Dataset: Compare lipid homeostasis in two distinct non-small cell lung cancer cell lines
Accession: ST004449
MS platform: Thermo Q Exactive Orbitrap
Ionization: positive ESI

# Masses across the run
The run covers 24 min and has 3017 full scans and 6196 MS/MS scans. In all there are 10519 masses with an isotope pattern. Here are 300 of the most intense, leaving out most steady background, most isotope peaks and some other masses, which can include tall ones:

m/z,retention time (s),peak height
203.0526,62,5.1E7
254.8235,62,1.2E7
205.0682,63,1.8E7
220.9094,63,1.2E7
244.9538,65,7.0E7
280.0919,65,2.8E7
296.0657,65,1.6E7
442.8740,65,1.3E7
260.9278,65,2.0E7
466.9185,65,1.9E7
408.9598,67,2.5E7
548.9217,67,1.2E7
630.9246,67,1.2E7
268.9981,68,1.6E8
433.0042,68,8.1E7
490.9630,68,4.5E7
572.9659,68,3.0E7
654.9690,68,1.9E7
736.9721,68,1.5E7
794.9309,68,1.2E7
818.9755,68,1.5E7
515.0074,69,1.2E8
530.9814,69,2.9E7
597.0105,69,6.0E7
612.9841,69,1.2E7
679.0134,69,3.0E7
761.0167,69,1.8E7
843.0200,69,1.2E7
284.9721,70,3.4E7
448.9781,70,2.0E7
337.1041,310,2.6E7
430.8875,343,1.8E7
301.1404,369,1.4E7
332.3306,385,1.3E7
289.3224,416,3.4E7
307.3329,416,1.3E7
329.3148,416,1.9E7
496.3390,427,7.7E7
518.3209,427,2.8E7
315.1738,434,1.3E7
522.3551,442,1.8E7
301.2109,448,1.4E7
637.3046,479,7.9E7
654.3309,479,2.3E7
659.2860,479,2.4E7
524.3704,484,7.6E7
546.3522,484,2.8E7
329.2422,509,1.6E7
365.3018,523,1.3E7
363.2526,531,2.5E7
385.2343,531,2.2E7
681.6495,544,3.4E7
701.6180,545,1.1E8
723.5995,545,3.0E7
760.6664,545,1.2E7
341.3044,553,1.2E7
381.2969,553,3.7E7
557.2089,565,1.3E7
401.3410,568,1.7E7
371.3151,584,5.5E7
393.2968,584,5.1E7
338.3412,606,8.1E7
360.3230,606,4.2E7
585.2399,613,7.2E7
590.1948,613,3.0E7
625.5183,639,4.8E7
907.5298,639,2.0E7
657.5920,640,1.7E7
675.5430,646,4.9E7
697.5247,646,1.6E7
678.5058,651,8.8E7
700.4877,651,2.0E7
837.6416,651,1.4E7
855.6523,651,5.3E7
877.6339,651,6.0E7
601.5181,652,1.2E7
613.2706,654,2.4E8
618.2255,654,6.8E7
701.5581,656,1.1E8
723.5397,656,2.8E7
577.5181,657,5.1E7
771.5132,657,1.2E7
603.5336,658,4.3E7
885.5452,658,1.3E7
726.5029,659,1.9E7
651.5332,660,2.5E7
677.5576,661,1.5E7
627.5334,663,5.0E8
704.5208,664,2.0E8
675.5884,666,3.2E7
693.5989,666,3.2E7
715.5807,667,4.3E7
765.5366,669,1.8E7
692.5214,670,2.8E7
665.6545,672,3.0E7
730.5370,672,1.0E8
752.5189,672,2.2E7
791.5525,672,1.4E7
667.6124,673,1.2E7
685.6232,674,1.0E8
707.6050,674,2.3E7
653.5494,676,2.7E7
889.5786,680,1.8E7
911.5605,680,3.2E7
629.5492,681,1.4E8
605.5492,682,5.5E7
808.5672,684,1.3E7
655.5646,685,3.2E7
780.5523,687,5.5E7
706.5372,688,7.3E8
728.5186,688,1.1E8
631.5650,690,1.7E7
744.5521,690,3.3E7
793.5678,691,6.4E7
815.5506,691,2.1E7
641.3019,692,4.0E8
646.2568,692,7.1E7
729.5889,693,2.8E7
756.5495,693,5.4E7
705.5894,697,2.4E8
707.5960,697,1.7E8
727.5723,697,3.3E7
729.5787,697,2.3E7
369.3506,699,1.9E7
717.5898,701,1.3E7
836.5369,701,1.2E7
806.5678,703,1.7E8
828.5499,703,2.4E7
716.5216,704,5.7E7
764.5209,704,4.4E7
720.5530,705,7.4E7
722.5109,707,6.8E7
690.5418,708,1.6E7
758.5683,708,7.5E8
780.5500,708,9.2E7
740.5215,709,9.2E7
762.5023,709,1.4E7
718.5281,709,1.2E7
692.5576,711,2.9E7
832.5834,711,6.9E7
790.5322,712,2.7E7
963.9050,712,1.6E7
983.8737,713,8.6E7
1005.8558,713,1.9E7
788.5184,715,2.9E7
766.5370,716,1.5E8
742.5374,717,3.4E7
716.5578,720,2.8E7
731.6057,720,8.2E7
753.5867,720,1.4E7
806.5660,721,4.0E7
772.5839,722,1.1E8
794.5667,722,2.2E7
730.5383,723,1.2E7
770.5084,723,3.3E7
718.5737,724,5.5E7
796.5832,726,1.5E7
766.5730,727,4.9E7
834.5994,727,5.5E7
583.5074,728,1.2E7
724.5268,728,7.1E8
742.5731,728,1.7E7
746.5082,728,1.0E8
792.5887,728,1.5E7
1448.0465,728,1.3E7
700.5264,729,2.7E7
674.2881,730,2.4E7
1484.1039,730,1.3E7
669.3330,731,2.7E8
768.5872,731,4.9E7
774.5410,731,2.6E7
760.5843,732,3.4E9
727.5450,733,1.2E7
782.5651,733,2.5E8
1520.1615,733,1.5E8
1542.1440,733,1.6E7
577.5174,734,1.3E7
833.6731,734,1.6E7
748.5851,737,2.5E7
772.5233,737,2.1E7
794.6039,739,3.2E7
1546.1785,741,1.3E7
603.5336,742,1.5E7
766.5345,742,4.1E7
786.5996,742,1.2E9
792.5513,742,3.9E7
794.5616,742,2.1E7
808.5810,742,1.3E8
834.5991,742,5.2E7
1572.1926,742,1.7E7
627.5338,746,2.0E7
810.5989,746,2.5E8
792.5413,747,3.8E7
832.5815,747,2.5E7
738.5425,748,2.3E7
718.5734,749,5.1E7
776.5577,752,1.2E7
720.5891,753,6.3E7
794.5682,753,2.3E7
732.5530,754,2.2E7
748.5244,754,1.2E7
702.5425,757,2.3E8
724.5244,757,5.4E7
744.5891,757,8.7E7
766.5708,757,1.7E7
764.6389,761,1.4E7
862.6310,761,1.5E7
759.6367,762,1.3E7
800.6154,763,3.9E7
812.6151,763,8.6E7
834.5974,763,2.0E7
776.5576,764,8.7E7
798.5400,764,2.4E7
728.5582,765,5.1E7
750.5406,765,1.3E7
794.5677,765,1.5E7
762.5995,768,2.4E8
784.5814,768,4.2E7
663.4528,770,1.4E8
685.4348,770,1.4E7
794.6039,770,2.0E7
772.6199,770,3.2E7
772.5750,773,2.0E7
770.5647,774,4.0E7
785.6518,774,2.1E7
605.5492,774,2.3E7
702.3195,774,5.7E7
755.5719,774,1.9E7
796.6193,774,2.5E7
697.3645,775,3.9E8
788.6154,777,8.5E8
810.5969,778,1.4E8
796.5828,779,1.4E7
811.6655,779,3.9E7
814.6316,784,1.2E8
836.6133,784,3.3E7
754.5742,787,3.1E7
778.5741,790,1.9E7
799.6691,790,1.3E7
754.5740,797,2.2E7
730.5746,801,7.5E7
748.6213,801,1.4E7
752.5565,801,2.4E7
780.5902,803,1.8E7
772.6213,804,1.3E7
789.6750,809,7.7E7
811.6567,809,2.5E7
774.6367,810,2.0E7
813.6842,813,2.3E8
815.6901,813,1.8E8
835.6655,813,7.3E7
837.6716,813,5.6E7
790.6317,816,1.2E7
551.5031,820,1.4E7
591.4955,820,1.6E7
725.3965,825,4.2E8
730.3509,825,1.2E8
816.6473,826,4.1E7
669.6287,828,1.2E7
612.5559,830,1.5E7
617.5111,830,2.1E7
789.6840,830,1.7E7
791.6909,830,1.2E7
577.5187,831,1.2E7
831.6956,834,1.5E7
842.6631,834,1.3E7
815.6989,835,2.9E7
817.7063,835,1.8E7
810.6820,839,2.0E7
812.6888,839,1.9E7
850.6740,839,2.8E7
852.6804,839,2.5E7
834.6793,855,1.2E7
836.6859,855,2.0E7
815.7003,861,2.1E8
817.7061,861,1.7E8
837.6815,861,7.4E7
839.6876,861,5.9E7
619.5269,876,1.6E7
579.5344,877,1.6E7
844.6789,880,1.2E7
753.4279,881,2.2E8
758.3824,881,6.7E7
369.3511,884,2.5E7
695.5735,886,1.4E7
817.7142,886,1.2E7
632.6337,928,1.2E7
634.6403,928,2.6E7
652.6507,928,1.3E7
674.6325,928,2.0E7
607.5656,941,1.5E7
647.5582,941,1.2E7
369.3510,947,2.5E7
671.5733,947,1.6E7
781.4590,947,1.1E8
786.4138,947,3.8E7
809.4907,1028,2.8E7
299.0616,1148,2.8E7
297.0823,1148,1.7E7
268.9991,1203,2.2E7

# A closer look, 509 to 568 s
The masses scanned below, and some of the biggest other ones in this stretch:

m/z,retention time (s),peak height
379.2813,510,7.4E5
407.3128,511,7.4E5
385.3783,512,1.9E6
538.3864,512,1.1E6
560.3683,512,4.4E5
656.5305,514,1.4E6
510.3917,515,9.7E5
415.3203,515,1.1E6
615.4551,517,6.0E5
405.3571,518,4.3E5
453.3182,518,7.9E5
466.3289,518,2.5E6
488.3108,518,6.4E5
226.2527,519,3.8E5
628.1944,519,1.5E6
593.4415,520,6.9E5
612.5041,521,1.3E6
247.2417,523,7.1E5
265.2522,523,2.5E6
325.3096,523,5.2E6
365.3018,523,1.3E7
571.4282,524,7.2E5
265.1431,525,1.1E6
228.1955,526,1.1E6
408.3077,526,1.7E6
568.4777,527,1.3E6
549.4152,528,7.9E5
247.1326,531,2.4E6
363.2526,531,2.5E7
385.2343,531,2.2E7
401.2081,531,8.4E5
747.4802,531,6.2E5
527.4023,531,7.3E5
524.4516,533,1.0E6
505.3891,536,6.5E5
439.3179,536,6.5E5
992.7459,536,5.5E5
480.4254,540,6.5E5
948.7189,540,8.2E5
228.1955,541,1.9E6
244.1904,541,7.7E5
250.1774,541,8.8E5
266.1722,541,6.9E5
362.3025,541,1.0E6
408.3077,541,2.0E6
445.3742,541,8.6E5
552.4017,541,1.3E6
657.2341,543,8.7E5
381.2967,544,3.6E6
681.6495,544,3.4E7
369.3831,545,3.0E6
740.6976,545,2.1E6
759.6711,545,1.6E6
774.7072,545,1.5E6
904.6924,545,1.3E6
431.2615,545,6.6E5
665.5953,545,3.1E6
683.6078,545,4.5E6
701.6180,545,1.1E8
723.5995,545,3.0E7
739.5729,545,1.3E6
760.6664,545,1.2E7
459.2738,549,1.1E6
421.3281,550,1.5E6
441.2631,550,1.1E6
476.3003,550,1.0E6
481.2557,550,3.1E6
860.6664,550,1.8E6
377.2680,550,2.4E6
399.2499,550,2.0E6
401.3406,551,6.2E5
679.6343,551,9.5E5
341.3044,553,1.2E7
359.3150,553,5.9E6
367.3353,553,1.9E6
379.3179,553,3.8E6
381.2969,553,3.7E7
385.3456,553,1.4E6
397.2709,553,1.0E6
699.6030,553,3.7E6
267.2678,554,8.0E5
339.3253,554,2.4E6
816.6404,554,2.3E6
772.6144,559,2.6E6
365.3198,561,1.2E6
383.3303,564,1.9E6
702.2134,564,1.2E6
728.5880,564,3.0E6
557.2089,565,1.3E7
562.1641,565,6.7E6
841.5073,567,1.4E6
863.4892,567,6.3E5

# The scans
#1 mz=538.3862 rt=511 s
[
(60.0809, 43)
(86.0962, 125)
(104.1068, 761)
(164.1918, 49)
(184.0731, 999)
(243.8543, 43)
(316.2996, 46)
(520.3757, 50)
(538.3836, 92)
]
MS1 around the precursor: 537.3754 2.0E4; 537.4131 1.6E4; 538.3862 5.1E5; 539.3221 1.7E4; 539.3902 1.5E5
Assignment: Lipid: LPC 19:0 (C27H56NO7P, [M+H]+). Branching and the place of the chain on the backbone are not determined.
Fragment ions:
  60.0809: C3H10N+
  86.0962: C5H12N+
  104.1068: C5H14NO+
  184.0731: C5H15NO4P+
  520.3757: C27H55NO6P+ loss of H2O
  538.3836: C27H57NO7P+ (precursor)

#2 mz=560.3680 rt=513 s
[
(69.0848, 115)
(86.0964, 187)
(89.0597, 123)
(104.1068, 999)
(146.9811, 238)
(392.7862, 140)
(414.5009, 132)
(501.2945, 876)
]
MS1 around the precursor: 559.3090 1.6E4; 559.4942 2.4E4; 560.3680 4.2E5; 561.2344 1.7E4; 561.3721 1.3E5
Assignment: Appears at about the same time as scan 1, and together they fit one molecule, C27H56NO7P, as [M+H]+ there and [M+Na]+ here. Probably LPC 19:0, C27H56NO7P, as [M+Na]+. (p = 0.87).
Fragment ions:
  86.0964: C5H12N+
  104.1068: C5H14NO+
  146.9811: C2H5NaO4P+
  501.2945: C24H47NaO7P+ loss of C3H9N

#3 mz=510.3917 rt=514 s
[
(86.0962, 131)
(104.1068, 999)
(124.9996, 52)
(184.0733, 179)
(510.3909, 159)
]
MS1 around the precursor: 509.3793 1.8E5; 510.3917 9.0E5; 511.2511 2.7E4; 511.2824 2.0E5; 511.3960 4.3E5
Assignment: LPC O-18:0, C26H56NO6P, [M+H]+ (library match).
Fragment ions:
  86.0962: C5H12N+
  104.1068: C5H14NO+
  124.9996: C2H6O4P+
  184.0733: C5H15NO4P+
  510.3909: C26H57NO6P+ (precursor)

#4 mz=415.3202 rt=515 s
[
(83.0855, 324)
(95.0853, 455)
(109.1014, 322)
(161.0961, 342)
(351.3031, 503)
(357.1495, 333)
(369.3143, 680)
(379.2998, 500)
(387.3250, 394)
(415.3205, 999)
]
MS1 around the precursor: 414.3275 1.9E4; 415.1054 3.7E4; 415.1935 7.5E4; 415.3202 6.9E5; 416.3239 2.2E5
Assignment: Ion formula C27H43O3+; adduct and structure open. (p = 0.99).
Fragment ions:
  83.0855: C6H11+
  95.0853: C7H11+
  109.1014: C8H13+
  161.0961: C11H13O+
  351.3031: C26H39+ loss of CH2O2 + H2O
  369.3143: C26H41O+ loss of CH2O2
  379.2998: C27H39O+ loss of 2 H2O
  387.3250: C26H43O2+ loss of CO
  415.3205: C27H43O3+ (precursor)

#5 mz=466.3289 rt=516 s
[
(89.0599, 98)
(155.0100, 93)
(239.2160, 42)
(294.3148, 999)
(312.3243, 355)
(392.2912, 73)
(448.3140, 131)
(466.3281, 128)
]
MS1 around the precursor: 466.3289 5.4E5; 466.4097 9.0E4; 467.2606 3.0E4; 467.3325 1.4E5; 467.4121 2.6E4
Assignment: Likely formula C23H48NO6P ([M+H]+, ion C23H49NO6P+). (p = 0.96).
Fragment ions:
  155.0100: C3H8O5P+
  294.3148: C20H40N+
  312.3243: C20H42NO+
  392.2912: C20H43NO4P+ loss of C3H6O2
  466.3281: C23H49NO6P+ (precursor)

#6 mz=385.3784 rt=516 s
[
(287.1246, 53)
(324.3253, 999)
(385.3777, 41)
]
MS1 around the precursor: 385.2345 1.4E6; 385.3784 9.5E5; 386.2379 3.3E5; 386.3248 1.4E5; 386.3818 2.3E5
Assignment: Best ion formula, uncertain: C23H49N2O2+. (p = 0.69) The spectrum may be mixed.
Fragment ions:
  324.3253: C21H42NO+ loss of C2H7NO
  385.3777: C23H49N2O2+ (precursor)

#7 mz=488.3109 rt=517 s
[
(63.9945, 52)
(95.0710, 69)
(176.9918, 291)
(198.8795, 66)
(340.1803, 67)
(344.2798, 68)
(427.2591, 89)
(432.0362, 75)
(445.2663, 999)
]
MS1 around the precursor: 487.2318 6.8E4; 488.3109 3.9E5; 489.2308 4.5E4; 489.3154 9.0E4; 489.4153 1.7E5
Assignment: Elutes with scan 5, and together they fit one molecule, C23H48NO6P, as [M+H]+ there and [M+Na]+ here. That would make the ion C23H48NNaO6P+.

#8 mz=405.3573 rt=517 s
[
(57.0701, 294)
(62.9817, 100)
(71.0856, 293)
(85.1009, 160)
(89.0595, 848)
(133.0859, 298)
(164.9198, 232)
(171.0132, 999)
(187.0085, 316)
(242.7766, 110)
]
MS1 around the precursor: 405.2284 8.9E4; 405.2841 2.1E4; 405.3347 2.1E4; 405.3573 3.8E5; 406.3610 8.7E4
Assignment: Best ion formula, uncertain: C23H49O5+. The call may need more than this one scan. (p = 0.66).
Fragment ions:
  57.0701: C4H9+
  71.0856: C5H11+
  85.1009: C6H13+
Possible structures for C23H48O5 [M+H]+ (probability):
  2-[2-[2-(2-pentadecoxyethoxy)ethoxy]ethoxy]ethanol, CCCCCCCCCCCCCCCOCCOCCOCCOCCO (0.38)
  none of these (0.62)

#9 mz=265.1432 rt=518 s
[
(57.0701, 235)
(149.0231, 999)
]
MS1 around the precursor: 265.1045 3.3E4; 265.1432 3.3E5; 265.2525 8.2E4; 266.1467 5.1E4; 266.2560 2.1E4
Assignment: Ion formula C15H21O4+; adduct and structure open. (p = 1.00).
Fragment ions:
  57.0701: C4H9+
  149.0231: C8H5O3+

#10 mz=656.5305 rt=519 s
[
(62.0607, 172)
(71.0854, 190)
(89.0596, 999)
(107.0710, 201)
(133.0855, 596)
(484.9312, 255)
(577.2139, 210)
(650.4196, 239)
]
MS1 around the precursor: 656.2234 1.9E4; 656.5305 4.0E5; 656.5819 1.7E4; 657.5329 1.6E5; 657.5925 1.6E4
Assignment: Likely formula C34H70O10 ([M+NH4]+, ion C34H74NO10+). (p = 0.92). Likely class: Organooxygen compounds.
Fragment ions:
  71.0854: C5H11+
  107.0710: C4H11O3+
Possible structures for C34H70O10 [M+NH4]+ (probability):
  CCCCCCCCCCCCCCCCOCCOCCOCCOCCOCCOCCOCCOCCOCCO (0.51)
  none of these (0.49)

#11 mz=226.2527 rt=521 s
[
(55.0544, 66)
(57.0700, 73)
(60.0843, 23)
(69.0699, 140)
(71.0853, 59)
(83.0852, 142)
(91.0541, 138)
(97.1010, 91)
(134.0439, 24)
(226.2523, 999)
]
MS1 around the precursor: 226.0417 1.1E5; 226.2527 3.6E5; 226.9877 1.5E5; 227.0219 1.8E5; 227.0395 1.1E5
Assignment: Ion formula C15H32N+; adduct and structure open. (p = 1.00).
Fragment ions:
  55.0544: C4H7+
  57.0700: C4H9+
  69.0699: C5H9+
  71.0853: C5H11+
  83.0852: C6H11+
  97.1010: C7H13+
  226.2523: C15H32N+ (precursor)

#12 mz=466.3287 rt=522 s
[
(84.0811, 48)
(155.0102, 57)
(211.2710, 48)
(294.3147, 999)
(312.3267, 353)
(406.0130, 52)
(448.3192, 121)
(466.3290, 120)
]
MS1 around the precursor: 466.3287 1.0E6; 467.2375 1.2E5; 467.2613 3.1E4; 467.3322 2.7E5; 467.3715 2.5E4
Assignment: Likely formula C23H48NO6P ([M+H]+, ion C23H49NO6P+). (p = 0.96).
Fragment ions:
  84.0811: C5H10N+
  155.0102: C3H8O5P+
  294.3147: C20H40N+
  312.3267: C20H42NO+
  448.3192: C23H47NO5P+ loss of H2O
  466.3290: C23H49NO6P+ (precursor)

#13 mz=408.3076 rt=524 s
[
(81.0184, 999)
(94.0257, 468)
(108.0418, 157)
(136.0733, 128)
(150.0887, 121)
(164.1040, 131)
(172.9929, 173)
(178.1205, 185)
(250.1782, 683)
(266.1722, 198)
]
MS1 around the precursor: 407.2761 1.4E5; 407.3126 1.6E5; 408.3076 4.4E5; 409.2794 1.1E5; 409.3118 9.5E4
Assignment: Candidate ion formulas, none certain: C22H43NNaO4+ 0.10. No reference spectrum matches.

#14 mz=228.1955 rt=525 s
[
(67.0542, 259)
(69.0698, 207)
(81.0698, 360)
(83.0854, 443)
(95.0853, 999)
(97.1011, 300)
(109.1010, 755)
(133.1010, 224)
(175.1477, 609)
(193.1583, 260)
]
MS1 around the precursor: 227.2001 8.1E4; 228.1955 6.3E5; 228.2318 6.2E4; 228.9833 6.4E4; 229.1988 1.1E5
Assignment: Ion formula C13H26NO2+; adduct and structure open. (p = 1.00).
Fragment ions:
  67.0542: C5H7+
  69.0698: C5H9+
  81.0698: C6H9+
  83.0854: C6H11+
  95.0853: C7H11+
  97.1011: C7H13+
  109.1010: C8H13+
  133.1010: C10H13+
  175.1477: C13H19+ loss of 2 H2O + NH3
  193.1583: C13H21O+ loss of H2O + NH3

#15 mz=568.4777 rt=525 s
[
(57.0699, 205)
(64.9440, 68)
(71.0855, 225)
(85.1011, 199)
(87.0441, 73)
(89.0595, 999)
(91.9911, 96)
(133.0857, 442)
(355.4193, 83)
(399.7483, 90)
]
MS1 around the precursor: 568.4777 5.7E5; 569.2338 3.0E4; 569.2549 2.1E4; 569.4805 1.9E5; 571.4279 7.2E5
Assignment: [M+NH4]+ of C30H62O8; a weak lead is CCCCCCCCCCCCCCCCOCCOCCOCCOCCOCCOCCOCCO or something close to it. (p = 0.64). Likely class: Organooxygen compounds.
Fragment ions:
  57.0699: C4H9+
  71.0855: C5H11+
  85.1011: C6H13+
  87.0441: C4H7O2+

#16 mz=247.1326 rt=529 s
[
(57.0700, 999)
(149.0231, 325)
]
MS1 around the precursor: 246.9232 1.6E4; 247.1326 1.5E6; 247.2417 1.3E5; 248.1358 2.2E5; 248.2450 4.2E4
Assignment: Ion formula C15H19O3+; adduct and structure open. (p = 1.00).
Fragment ions:
  57.0700: C4H9+
  149.0231: C8H5O3+ loss of C7H14

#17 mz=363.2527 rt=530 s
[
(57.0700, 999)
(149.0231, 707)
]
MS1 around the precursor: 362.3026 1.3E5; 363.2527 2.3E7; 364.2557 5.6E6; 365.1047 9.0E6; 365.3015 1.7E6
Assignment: [M+H]+ of C22H34O4; a weak lead is Diheptyl phthalate, CCCCCCCOC(=O)c1ccccc1C(=O)OCCCCCCC or something close to it. (p = 0.65). Likely class: Benzene and substituted derivatives.
Fragment ions:
  57.0700: C4H9+
  149.0231: C8H5O3+

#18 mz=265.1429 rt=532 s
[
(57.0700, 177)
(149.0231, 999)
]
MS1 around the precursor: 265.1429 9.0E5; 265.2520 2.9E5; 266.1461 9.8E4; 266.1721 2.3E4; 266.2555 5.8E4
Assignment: Likely formula C15H20O4 ([M+H]+, ion C15H21O4+). (p = 0.99). Likely class: Benzene and substituted derivatives.
Fragment ions:
  57.0700: C4H9+
  149.0231: C8H5O3+

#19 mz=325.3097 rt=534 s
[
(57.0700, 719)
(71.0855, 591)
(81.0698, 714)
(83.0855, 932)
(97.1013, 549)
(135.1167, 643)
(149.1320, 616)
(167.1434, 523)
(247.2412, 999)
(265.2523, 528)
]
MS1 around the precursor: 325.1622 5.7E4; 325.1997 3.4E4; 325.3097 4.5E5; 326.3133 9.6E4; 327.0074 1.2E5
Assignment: Ion formula C21H41O2+; adduct and structure open. (p = 0.98). Likely class: Fatty Acyls.
Fragment ions:
  57.0700: C4H9+
  71.0855: C5H11+
  81.0698: C6H9+
  83.0855: C6H11+
  97.1013: C7H13+
  135.1167: C10H15+
  149.1320: C11H17+
  167.1434: C11H19O+
  247.2412: C18H31+
  265.2523: C18H33O+ loss of C3H8O

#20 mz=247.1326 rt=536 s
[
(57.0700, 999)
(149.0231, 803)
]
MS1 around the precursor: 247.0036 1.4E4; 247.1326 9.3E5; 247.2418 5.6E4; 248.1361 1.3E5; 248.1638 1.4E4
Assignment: Ion formula C15H19O3+; adduct and structure open. (p = 1.00).
Fragment ions:
  57.0700: C4H9+
  149.0231: C8H5O3+ loss of C7H14

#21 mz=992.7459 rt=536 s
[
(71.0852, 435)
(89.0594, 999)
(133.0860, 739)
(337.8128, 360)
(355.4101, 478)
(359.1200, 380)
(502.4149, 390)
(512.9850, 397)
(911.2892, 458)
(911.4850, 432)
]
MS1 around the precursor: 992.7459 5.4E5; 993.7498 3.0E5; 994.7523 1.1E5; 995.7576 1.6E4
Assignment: Best ion formula, uncertain: C50H106NO17+. The call may need more than this one scan. (p = 0.56).
Fragment ions:
  71.0852: C5H11+
  89.0594: C4H9O2+
  133.0860: C6H13O3+
  359.1200: C15H21NO9+•
  502.4149: C36H54O+•

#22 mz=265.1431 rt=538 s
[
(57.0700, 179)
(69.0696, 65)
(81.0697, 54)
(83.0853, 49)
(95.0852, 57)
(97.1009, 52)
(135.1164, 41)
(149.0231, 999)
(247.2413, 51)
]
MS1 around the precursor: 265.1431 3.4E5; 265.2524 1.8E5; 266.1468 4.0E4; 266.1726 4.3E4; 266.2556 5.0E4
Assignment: Likely formula C15H20O4 ([M+H]+, ion C15H21O4+). (p = 0.99). Likely class: Benzene and substituted derivatives.
Fragment ions:
  57.0700: C4H9+
  69.0696: C5H9+
  81.0697: C6H9+
  83.0853: C6H11+
  95.0852: C7H11+
  97.1009: C7H13+
  135.1164: C10H15+
  149.0231: C8H5O3+

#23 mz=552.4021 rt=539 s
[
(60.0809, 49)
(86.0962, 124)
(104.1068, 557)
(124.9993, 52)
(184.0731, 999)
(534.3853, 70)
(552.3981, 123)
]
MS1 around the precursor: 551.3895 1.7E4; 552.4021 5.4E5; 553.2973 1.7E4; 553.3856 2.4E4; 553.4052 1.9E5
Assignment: Fragments are those of a lysophosphatidylcholine. Mass fits LPC 20:0, C28H58NO7P, as [M+H]+. The spectrum gives chain length, not branching or attachment site.
Fragment ions:
  60.0809: C3H10N+
  86.0962: C5H12N+
  104.1068: C5H14NO+
  124.9993: C2H6O4P+
  184.0731: C5H15NO4P+
  552.3981: C28H59NO7P+ (precursor)

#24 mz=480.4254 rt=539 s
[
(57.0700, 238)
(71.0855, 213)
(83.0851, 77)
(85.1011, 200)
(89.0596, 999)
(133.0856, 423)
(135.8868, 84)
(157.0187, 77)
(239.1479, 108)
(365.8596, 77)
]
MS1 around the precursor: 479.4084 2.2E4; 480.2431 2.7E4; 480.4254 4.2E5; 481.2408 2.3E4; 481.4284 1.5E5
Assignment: Likely formula C26H54O6 ([M+NH4]+, ion C26H58NO6+). (p = 0.94).
Fragment ions:
  57.0700: C4H9+
  71.0855: C5H11+
  83.0851: C6H11+
  85.1011: C6H13+
  239.1479: C10H23O6+
Possible structures for C26H54O6 [M+NH4]+ (probability):
  2-[2-[2-[2-(2-hexadecoxyethoxy)ethoxy]ethoxy]ethoxy]ethanol, CCCCCCCCCCCCCCCCOCCOCCOCCOCCOCCO (0.48)
  none of these (0.52)

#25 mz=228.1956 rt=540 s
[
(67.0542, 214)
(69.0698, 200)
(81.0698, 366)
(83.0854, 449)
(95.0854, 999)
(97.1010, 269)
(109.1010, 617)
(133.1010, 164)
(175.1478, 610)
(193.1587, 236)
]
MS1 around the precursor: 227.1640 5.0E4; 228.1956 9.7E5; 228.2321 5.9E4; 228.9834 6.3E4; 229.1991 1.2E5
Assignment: Ion formula C13H26NO2+; adduct and structure open. (p = 1.00).
Fragment ions:
  67.0542: C5H7+
  69.0698: C5H9+
  81.0698: C6H9+
  83.0854: C6H11+
  95.0854: C7H11+
  97.1010: C7H13+
  109.1010: C8H13+
  133.1010: C10H13+
  175.1478: C13H19+ loss of 2 H2O + NH3
  193.1587: C13H21O+ loss of H2O + NH3

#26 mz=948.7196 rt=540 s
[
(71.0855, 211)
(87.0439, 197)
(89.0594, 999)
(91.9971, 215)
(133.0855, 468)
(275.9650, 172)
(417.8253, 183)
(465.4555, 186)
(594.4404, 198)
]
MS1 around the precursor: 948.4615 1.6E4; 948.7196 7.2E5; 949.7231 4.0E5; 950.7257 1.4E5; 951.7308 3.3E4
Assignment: Fragments with one fitting formula: 133.0855 C6H13O3+, 89.0594 C4H9O2+, 87.0439 C4H7O2+, 71.0855 C5H11+. No formula scored well. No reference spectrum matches.

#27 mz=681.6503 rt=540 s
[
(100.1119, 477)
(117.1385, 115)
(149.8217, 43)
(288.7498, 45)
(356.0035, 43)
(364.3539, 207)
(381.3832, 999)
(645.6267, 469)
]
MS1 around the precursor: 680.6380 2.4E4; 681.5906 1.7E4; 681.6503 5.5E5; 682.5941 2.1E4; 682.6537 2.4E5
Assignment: Likely formula C42H84N2O4 ([M+H]+, ion C42H85N2O4+). (p = 0.99).
Fragment ions:
  100.1119: C6H14N+
  117.1385: C6H17N2+
  381.3832: C24H49N2O+
  645.6267: C42H81N2O2+ loss of 2 H2O

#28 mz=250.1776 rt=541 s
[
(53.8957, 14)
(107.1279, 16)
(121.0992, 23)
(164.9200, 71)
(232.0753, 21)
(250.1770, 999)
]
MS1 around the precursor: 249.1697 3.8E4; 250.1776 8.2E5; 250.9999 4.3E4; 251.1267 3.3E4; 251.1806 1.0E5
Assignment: Ion formula C13H25NNaO2+; adduct and structure open. This ion alone may not settle the call.

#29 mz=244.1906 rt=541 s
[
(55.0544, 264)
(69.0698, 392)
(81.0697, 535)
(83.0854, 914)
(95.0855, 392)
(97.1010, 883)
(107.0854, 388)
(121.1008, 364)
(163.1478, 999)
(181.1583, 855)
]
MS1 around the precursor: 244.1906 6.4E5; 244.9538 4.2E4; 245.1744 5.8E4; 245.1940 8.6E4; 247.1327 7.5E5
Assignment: Ion formula C13H26NO3+; adduct and structure open. (p = 1.00).
Fragment ions:
  55.0544: C4H7+
  69.0698: C5H9+
  81.0697: C6H9+
  83.0854: C6H11+
  95.0855: C7H11+
  97.1010: C7H13+
  107.0854: C8H11+
  121.1008: C9H13+
  163.1478: C12H19+
  181.1583: C12H21O+ loss of CH5NO2

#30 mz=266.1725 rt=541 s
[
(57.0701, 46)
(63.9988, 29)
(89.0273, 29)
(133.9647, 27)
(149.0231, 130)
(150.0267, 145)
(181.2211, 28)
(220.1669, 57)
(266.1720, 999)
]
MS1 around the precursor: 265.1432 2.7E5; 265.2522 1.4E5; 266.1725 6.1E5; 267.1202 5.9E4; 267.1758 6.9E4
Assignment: Ion formula C13H25NNaO3+; adduct and structure open. This ion alone may not settle the call.

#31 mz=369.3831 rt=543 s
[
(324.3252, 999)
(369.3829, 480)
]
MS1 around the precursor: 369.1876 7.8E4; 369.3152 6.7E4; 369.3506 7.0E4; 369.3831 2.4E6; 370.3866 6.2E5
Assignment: [M+H]+ of C23H48N2O; probably Stearamidopropyl dimethylamine, CCCCCCCCCCCCCCCCCC(=O)NCCCN(C)C or a near isomer. (p = 0.81).
Fragment ions:
  324.3252: C21H42NO+ loss of C2H7N
  369.3829: C23H49N2O+ (precursor)

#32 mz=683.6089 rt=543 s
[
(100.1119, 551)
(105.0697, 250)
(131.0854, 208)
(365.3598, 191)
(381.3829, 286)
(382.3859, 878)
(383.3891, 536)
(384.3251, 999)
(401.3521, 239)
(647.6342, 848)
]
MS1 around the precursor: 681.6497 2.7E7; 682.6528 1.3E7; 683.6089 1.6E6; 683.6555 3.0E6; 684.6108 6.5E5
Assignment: Fragments with one fitting formula: 131.0854 C10H11+, 105.0697 C8H9+, 100.1119 C6H14N+. No formula scored well. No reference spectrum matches. The spectrum may be mixed.

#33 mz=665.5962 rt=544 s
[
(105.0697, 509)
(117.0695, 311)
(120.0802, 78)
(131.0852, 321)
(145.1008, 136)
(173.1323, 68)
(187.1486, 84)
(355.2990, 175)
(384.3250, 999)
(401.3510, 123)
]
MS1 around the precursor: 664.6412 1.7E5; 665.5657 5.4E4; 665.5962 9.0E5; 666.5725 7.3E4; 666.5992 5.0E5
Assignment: Best ion formula, uncertain: C44H77N2O2+. (p = 0.53).
Fragment ions:
  105.0697: C8H9+
  117.0695: C9H9+
  120.0802: C8H10N+
  131.0852: C10H11+
  145.1008: C11H13+
  173.1323: C13H17+
  187.1486: C14H19+
  355.2990: C25H39O+
  384.3250: C26H42NO+
  401.3510: C26H45N2O+
Possible structures for C44H76N2O2 [M+H]+ (probability):
  CCCCCCCCC=CCCCCCCCC(=O)NCc1cccc(CNC(=O)CCCCCCCC=CCCCCCCCC)c1 (0.16)
  CCCCCCCCC=CCCCCCCCC(=O)NCc1ccc(CNC(=O)CCCCCCCC=CCCCCCCCC)cc1 (0.05)
  none of these (0.79)

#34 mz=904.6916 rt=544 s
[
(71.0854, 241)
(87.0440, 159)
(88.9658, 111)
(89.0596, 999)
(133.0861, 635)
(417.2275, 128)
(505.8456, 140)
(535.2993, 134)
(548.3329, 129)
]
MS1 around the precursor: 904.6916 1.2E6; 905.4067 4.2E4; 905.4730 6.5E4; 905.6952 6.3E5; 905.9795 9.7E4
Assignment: Likely formula C46H94O15 ([M+NH4]+, ion C46H98NO15+). (p = 0.88). Likely class: Organooxygen compounds.
Fragment ions:
  71.0854: C5H11+
  87.0440: C4H7O2+
  89.0596: C4H9O2+
  133.0861: C6H13O3+
  417.2275: C24H33O6+
Possible structures for C46H94O15 [M+NH4]+ (probability):
  CCCCCCCCCCCCCCCCCCOCCOCCOCCOCCOCCOCCOCCOCCOCCOCCOCCOCCOCCOCCO (0.49)
  none of these (0.51)

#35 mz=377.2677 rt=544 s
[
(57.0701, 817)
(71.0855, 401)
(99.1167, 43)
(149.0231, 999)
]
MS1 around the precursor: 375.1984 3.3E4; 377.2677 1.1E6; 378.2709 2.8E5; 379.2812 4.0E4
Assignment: Ion formula C23H37O4+; adduct and structure open. (p = 0.98).
Fragment ions:
  57.0701: C4H9+
  71.0855: C5H11+
  99.1167: C7H15+
  149.0231: C8H5O3+

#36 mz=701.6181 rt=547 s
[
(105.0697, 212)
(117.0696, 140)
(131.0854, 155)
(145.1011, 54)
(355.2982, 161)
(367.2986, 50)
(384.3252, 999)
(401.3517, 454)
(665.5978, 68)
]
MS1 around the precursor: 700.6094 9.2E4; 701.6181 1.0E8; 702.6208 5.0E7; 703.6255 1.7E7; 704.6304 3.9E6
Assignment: Best ion formula, uncertain: C44H81N2O4+. (p = 0.67). Likely class: Fatty Acyls.
Fragment ions:
  105.0697: C8H9+
  117.0696: C9H9+
  131.0854: C10H11+
  145.1011: C11H13+
  355.2982: C25H39O+
  367.2986: C26H39O+
  384.3252: C26H42NO+
  401.3517: C26H45N2O+
  665.5978: C44H77N2O2+ loss of 2 H2O
Possible structures for C44H80N2O4 [M+H]+ (probability):
  CCCCCCC(O)CCCCCCCCCCC(=O)NCc1cccc(CNC(=O)CCCCCCCCCCC(O)CCCCCC)c1 (0.33)
  none of these (0.67)

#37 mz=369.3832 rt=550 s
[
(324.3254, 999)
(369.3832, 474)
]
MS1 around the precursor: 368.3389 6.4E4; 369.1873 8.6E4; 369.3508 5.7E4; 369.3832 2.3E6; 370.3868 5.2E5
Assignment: Likely formula C23H48N2O ([M+H]+, ion C23H49N2O+). (p = 0.98).
Fragment ions:
  324.3254: C21H42NO+ loss of C2H7N
  369.3832: C23H49N2O+ (precursor)
Possible structures for C23H48N2O [M+H]+ (probability):
  Stearamidopropyl dimethylamine, CCCCCCCCCCCCCCCCCC(=O)NCCCN(C)C (0.46)
  N-[3-(dimethylamino)propyl]-16-methylheptadecanamide, CC(C)CCCCCCCCCCCCCCC(=O)NCCCN(C)C (0.07)
  none of these (0.47)

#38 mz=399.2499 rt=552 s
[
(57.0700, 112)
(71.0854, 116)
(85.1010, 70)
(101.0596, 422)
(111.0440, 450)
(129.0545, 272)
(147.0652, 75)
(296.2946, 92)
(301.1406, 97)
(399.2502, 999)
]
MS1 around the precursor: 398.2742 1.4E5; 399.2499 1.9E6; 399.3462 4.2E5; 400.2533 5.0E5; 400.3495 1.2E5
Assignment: [M+Na]+ of C23H36O4; a weak lead is 1-O-heptyl 2-O-(6-methylheptyl) benzene-1,2-dicarboxylate, CCCCCCCOC(=O)c1ccccc1C(=O)OCCCCCC(C)C or something close to it. This ion alone may not settle the call. (p = 0.51).
Fragment ions:
  57.0700: C4H9+
  71.0854: C5H11+
  85.1010: C6H13+
  101.0596: C5H9O2+
  111.0440: C6H7O2+
  129.0545: C6H9O3+
  147.0652: C6H11O4+
  301.1406: C16H22NaO4+ loss of C7H14
  399.2502: C23H36NaO4+ (precursor)

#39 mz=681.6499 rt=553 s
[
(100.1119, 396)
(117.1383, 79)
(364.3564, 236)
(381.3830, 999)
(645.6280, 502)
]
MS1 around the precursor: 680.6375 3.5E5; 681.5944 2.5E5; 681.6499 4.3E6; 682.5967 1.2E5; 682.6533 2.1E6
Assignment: Likely formula C42H84N2O4 ([M+H]+, ion C42H85N2O4+). (p = 0.99). Likely class: Fatty Acyls.
Fragment ions:
  100.1119: C6H14N+
  117.1383: C6H17N2+
  364.3564: C24H46NO+
  381.3830: C24H49N2O+
  645.6280: C42H81N2O2+ loss of 2 H2O

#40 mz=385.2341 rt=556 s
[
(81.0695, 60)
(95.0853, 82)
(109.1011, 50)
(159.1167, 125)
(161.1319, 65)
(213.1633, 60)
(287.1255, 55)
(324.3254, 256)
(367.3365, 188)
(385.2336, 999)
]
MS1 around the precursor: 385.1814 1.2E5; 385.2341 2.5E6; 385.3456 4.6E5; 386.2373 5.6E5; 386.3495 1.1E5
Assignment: This mass peaks at the same time as that of scan 17, and the two masses fit one molecule, C22H34O4, as [M+H]+ there and [M+Na]+ here. That would make the ion C22H34NaO4+.
Fragment ions:
  81.0695: C6H9+
  95.0853: C7H11+
  109.1011: C8H13+
  159.1167: C12H15+
  161.1319: C12H17+
  213.1633: C16H21+
  287.1255: C15H20NaO4+ loss of C7H14
  385.2336: C22H34NaO4+ (precursor)

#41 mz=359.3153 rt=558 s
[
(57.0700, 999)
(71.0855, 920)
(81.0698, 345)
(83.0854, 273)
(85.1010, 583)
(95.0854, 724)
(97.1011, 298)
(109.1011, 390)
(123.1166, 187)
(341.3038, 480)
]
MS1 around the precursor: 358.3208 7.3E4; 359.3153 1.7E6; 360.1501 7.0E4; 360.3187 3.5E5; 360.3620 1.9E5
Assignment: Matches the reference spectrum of MG 18:0: C21H42O4, ion [M+H]+.
Fragment ions:
  57.0700: C4H9+
  71.0855: C5H11+
  81.0698: C6H9+
  83.0854: C6H11+
  85.1010: C6H13+
  95.0854: C7H11+
  97.1011: C7H13+
  109.1011: C8H13+
  123.1166: C9H15+
  341.3038: C21H41O3+ loss of H2O

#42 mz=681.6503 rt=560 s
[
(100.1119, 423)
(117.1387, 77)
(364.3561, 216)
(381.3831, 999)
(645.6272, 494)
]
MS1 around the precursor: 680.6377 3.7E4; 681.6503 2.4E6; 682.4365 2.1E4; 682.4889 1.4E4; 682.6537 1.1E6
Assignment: Likely formula C42H84N2O4 ([M+H]+, ion C42H85N2O4+). (p = 0.99).
Fragment ions:
  100.1119: C6H14N+
  117.1387: C6H17N2+
  364.3561: C24H46NO+
  381.3831: C24H49N2O+
  645.6272: C42H81N2O2+ loss of 2 H2O

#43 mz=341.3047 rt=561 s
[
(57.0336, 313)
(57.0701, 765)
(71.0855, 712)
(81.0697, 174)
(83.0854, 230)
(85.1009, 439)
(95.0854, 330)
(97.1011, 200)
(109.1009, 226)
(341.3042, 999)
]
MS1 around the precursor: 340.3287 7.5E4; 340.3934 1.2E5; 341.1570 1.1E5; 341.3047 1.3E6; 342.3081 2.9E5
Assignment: Comes out with scan 41, and the two masses fit one molecule, C21H42O4, as [M+H]+ there and [M+H-H2O]+ here. So this ion is probably C21H41O3+.
Fragment ions:
  57.0336: C3H5O+
  57.0701: C4H9+
  71.0855: C5H11+
  81.0697: C6H9+
  83.0854: C6H11+
  85.1009: C6H13+
  95.0854: C7H11+
  97.1011: C7H13+
  109.1009: C8H13+
  341.3042: C21H41O3+ (precursor)

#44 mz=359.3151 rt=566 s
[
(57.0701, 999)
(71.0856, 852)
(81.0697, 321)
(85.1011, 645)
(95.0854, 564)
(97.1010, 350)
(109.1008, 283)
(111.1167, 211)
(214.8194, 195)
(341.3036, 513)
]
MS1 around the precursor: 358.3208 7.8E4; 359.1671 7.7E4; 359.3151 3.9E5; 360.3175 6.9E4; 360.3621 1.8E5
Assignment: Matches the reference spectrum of MG 18:0: C21H42O4, ion [M+H]+.
Fragment ions:
  57.0701: C4H9+
  71.0856: C5H11+
  81.0697: C6H9+
  85.1011: C6H13+
  95.0854: C7H11+
  97.1010: C7H13+
  109.1008: C8H13+
  111.1167: C8H15+
  341.3036: C21H41O3+ loss of H2O

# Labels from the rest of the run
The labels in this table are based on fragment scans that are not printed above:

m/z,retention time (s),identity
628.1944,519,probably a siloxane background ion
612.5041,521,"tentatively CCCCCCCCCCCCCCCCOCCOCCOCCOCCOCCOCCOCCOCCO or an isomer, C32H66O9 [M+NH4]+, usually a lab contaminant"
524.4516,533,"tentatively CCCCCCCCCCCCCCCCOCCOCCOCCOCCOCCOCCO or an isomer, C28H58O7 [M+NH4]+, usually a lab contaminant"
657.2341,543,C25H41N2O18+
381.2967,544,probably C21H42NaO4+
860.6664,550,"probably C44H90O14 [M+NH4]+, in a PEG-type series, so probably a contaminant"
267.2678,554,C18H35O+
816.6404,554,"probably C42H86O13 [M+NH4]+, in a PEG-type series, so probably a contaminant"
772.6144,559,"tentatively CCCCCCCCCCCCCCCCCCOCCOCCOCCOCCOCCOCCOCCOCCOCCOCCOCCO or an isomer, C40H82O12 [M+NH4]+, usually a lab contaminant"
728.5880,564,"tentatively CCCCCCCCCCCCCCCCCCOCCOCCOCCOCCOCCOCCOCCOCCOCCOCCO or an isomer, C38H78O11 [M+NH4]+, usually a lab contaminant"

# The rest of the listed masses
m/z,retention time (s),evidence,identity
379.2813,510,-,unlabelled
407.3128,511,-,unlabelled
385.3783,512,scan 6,tentatively C23H49N2O2+ (the spectrum may be mixed)
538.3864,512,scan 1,"LPC 19:0, C27H56NO7P [M+H]+"
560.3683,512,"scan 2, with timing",probably [M+Na]+ of the molecule that gives 538.3864 (LPC 19:0)
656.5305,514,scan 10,probably C34H70O10 [M+NH4]+
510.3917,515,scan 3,"putatively LPC O-18:0, C26H56NO6P [M+H]+"
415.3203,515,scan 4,C27H43O3+
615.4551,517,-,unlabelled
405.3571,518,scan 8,tentatively C23H49O5+
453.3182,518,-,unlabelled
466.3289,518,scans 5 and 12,probably C23H48NO6P [M+H]+
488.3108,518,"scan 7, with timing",probably [M+Na]+ of the molecule that gives 466.3289 (C23H48NO6P)
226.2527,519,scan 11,C15H32N+
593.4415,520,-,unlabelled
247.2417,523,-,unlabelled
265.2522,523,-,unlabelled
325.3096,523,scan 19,C21H41O2+
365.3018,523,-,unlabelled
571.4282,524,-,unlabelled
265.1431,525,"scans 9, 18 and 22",probably C15H20O4 [M+H]+
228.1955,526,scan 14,C13H26NO2+
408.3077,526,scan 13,unlabelled
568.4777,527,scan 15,"tentatively CCCCCCCCCCCCCCCCOCCOCCOCCOCCOCCOCCOCCO or an isomer, C30H62O8 [M+NH4]+, usually a lab contaminant"
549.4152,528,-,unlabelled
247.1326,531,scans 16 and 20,C15H19O3+
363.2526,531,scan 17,"tentatively Diheptyl phthalate or an isomer, C22H34O4 [M+H]+, usually a lab contaminant"
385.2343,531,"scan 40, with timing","probably [M+Na]+ of the molecule that gives 363.2526 (tentatively Diheptyl phthalate or an isomer), usually a lab contaminant"
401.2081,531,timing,"probably [M+K]+ of the molecule that gives 363.2526 (tentatively Diheptyl phthalate or an isomer), usually a lab contaminant"
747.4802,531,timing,"probably [2M+Na]+ of the molecule that gives 363.2526 (tentatively Diheptyl phthalate or an isomer), usually a lab contaminant"
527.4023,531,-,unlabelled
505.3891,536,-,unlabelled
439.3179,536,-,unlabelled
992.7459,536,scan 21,tentatively C50H106NO17+
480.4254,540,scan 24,probably C26H54O6 [M+NH4]+
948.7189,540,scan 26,unlabelled
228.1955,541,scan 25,C13H26NO2+
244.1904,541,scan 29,C13H26NO3+
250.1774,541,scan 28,probably C13H25NNaO2+
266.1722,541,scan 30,probably C13H25NNaO3+
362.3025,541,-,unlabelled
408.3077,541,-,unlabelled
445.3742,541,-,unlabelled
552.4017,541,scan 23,"LPC 20:0, C28H58NO7P [M+H]+"
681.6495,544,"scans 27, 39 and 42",probably C42H84N2O4 [M+H]+
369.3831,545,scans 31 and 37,"likely Stearamidopropyl dimethylamine or an isomer, C23H48N2O [M+H]+, usually a lab contaminant"
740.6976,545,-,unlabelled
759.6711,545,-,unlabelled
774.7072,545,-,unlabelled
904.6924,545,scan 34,probably C46H94O15 [M+NH4]+
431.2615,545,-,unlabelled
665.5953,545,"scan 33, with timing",probably [M+H-2H2O]+ of the molecule that gives 701.6180 (tentatively C44H80N2O4)
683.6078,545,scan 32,unlabelled
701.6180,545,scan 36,"tentatively C44H81N2O4+, which with 723.5995, 739.5729 and 665.5953 fits [M+H]+ of C44H80N2O4"
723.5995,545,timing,probably [M+Na]+ of the molecule that gives 701.6180 (tentatively C44H80N2O4)
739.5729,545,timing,probably [M+K]+ of the molecule that gives 701.6180 (tentatively C44H80N2O4)
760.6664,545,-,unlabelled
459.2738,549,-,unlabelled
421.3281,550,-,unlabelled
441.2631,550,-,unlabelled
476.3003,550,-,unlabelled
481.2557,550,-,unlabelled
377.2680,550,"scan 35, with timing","probably [M+H]+ of the molecule that gives 399.2499 (C23H36O4), usually a lab contaminant"
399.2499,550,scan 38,"tentatively 1-O-heptyl 2-O-(6-methylheptyl) benzene-1,2-dicarboxylate or an isomer, C23H36O4 [M+Na]+, usually a lab contaminant"
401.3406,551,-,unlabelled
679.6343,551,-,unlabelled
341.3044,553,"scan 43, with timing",probably [M+H-H2O]+ of the molecule that gives 359.3150 (putatively MG 18:0)
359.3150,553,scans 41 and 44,"putatively MG 18:0, C21H42O4 [M+H]+"
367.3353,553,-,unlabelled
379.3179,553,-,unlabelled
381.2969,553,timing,probably [M+Na]+ of the molecule that gives 359.3150 (putatively MG 18:0)
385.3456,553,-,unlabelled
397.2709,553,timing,probably [M+K]+ of the molecule that gives 359.3150 (putatively MG 18:0)
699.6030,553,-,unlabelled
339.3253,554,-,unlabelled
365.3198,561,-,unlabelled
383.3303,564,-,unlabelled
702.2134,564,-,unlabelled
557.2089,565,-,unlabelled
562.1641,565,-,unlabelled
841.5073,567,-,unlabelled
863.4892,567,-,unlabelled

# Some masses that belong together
- At 512 s, 2 masses probably come from one molecule, LPC 19:0 (C27H56NO7P): 538.3864 [M+H]+ and 560.3683 [M+Na]+.
- At 518 s, 2 masses probably come from one molecule, C23H48NO6P: 466.3289 [M+H]+ and 488.3108 [M+Na]+.
- At 531 s, 4 masses probably come from one molecule, tentatively Diheptyl phthalate or an isomer (C22H34O4), usually a lab contaminant: 363.2526 [M+H]+, 385.2343 [M+Na]+, 401.2081 [M+K]+ and 747.4802 [2M+Na]+.
- At 545 s, 4 masses probably come from one molecule, C44H80N2O4: 701.6180 [M+H]+, 723.5995 [M+Na]+, 739.5729 [M+K]+ and 665.5953 [M+H-2H2O]+.
- At 550 s, 2 masses probably come from one molecule, tentatively 1-O-heptyl 2-O-(6-methylheptyl) benzene-1,2-dicarboxylate or an isomer (C23H36O4), usually a lab contaminant: 399.2499 [M+Na]+ and 377.2680 [M+H]+.
- At 553 s, 4 masses probably come from one molecule, putatively MG 18:0 (C21H42O4): 359.3150 [M+H]+, 381.2969 [M+Na]+, 397.2709 [M+K]+ and 341.3044 [M+H-H2O]+.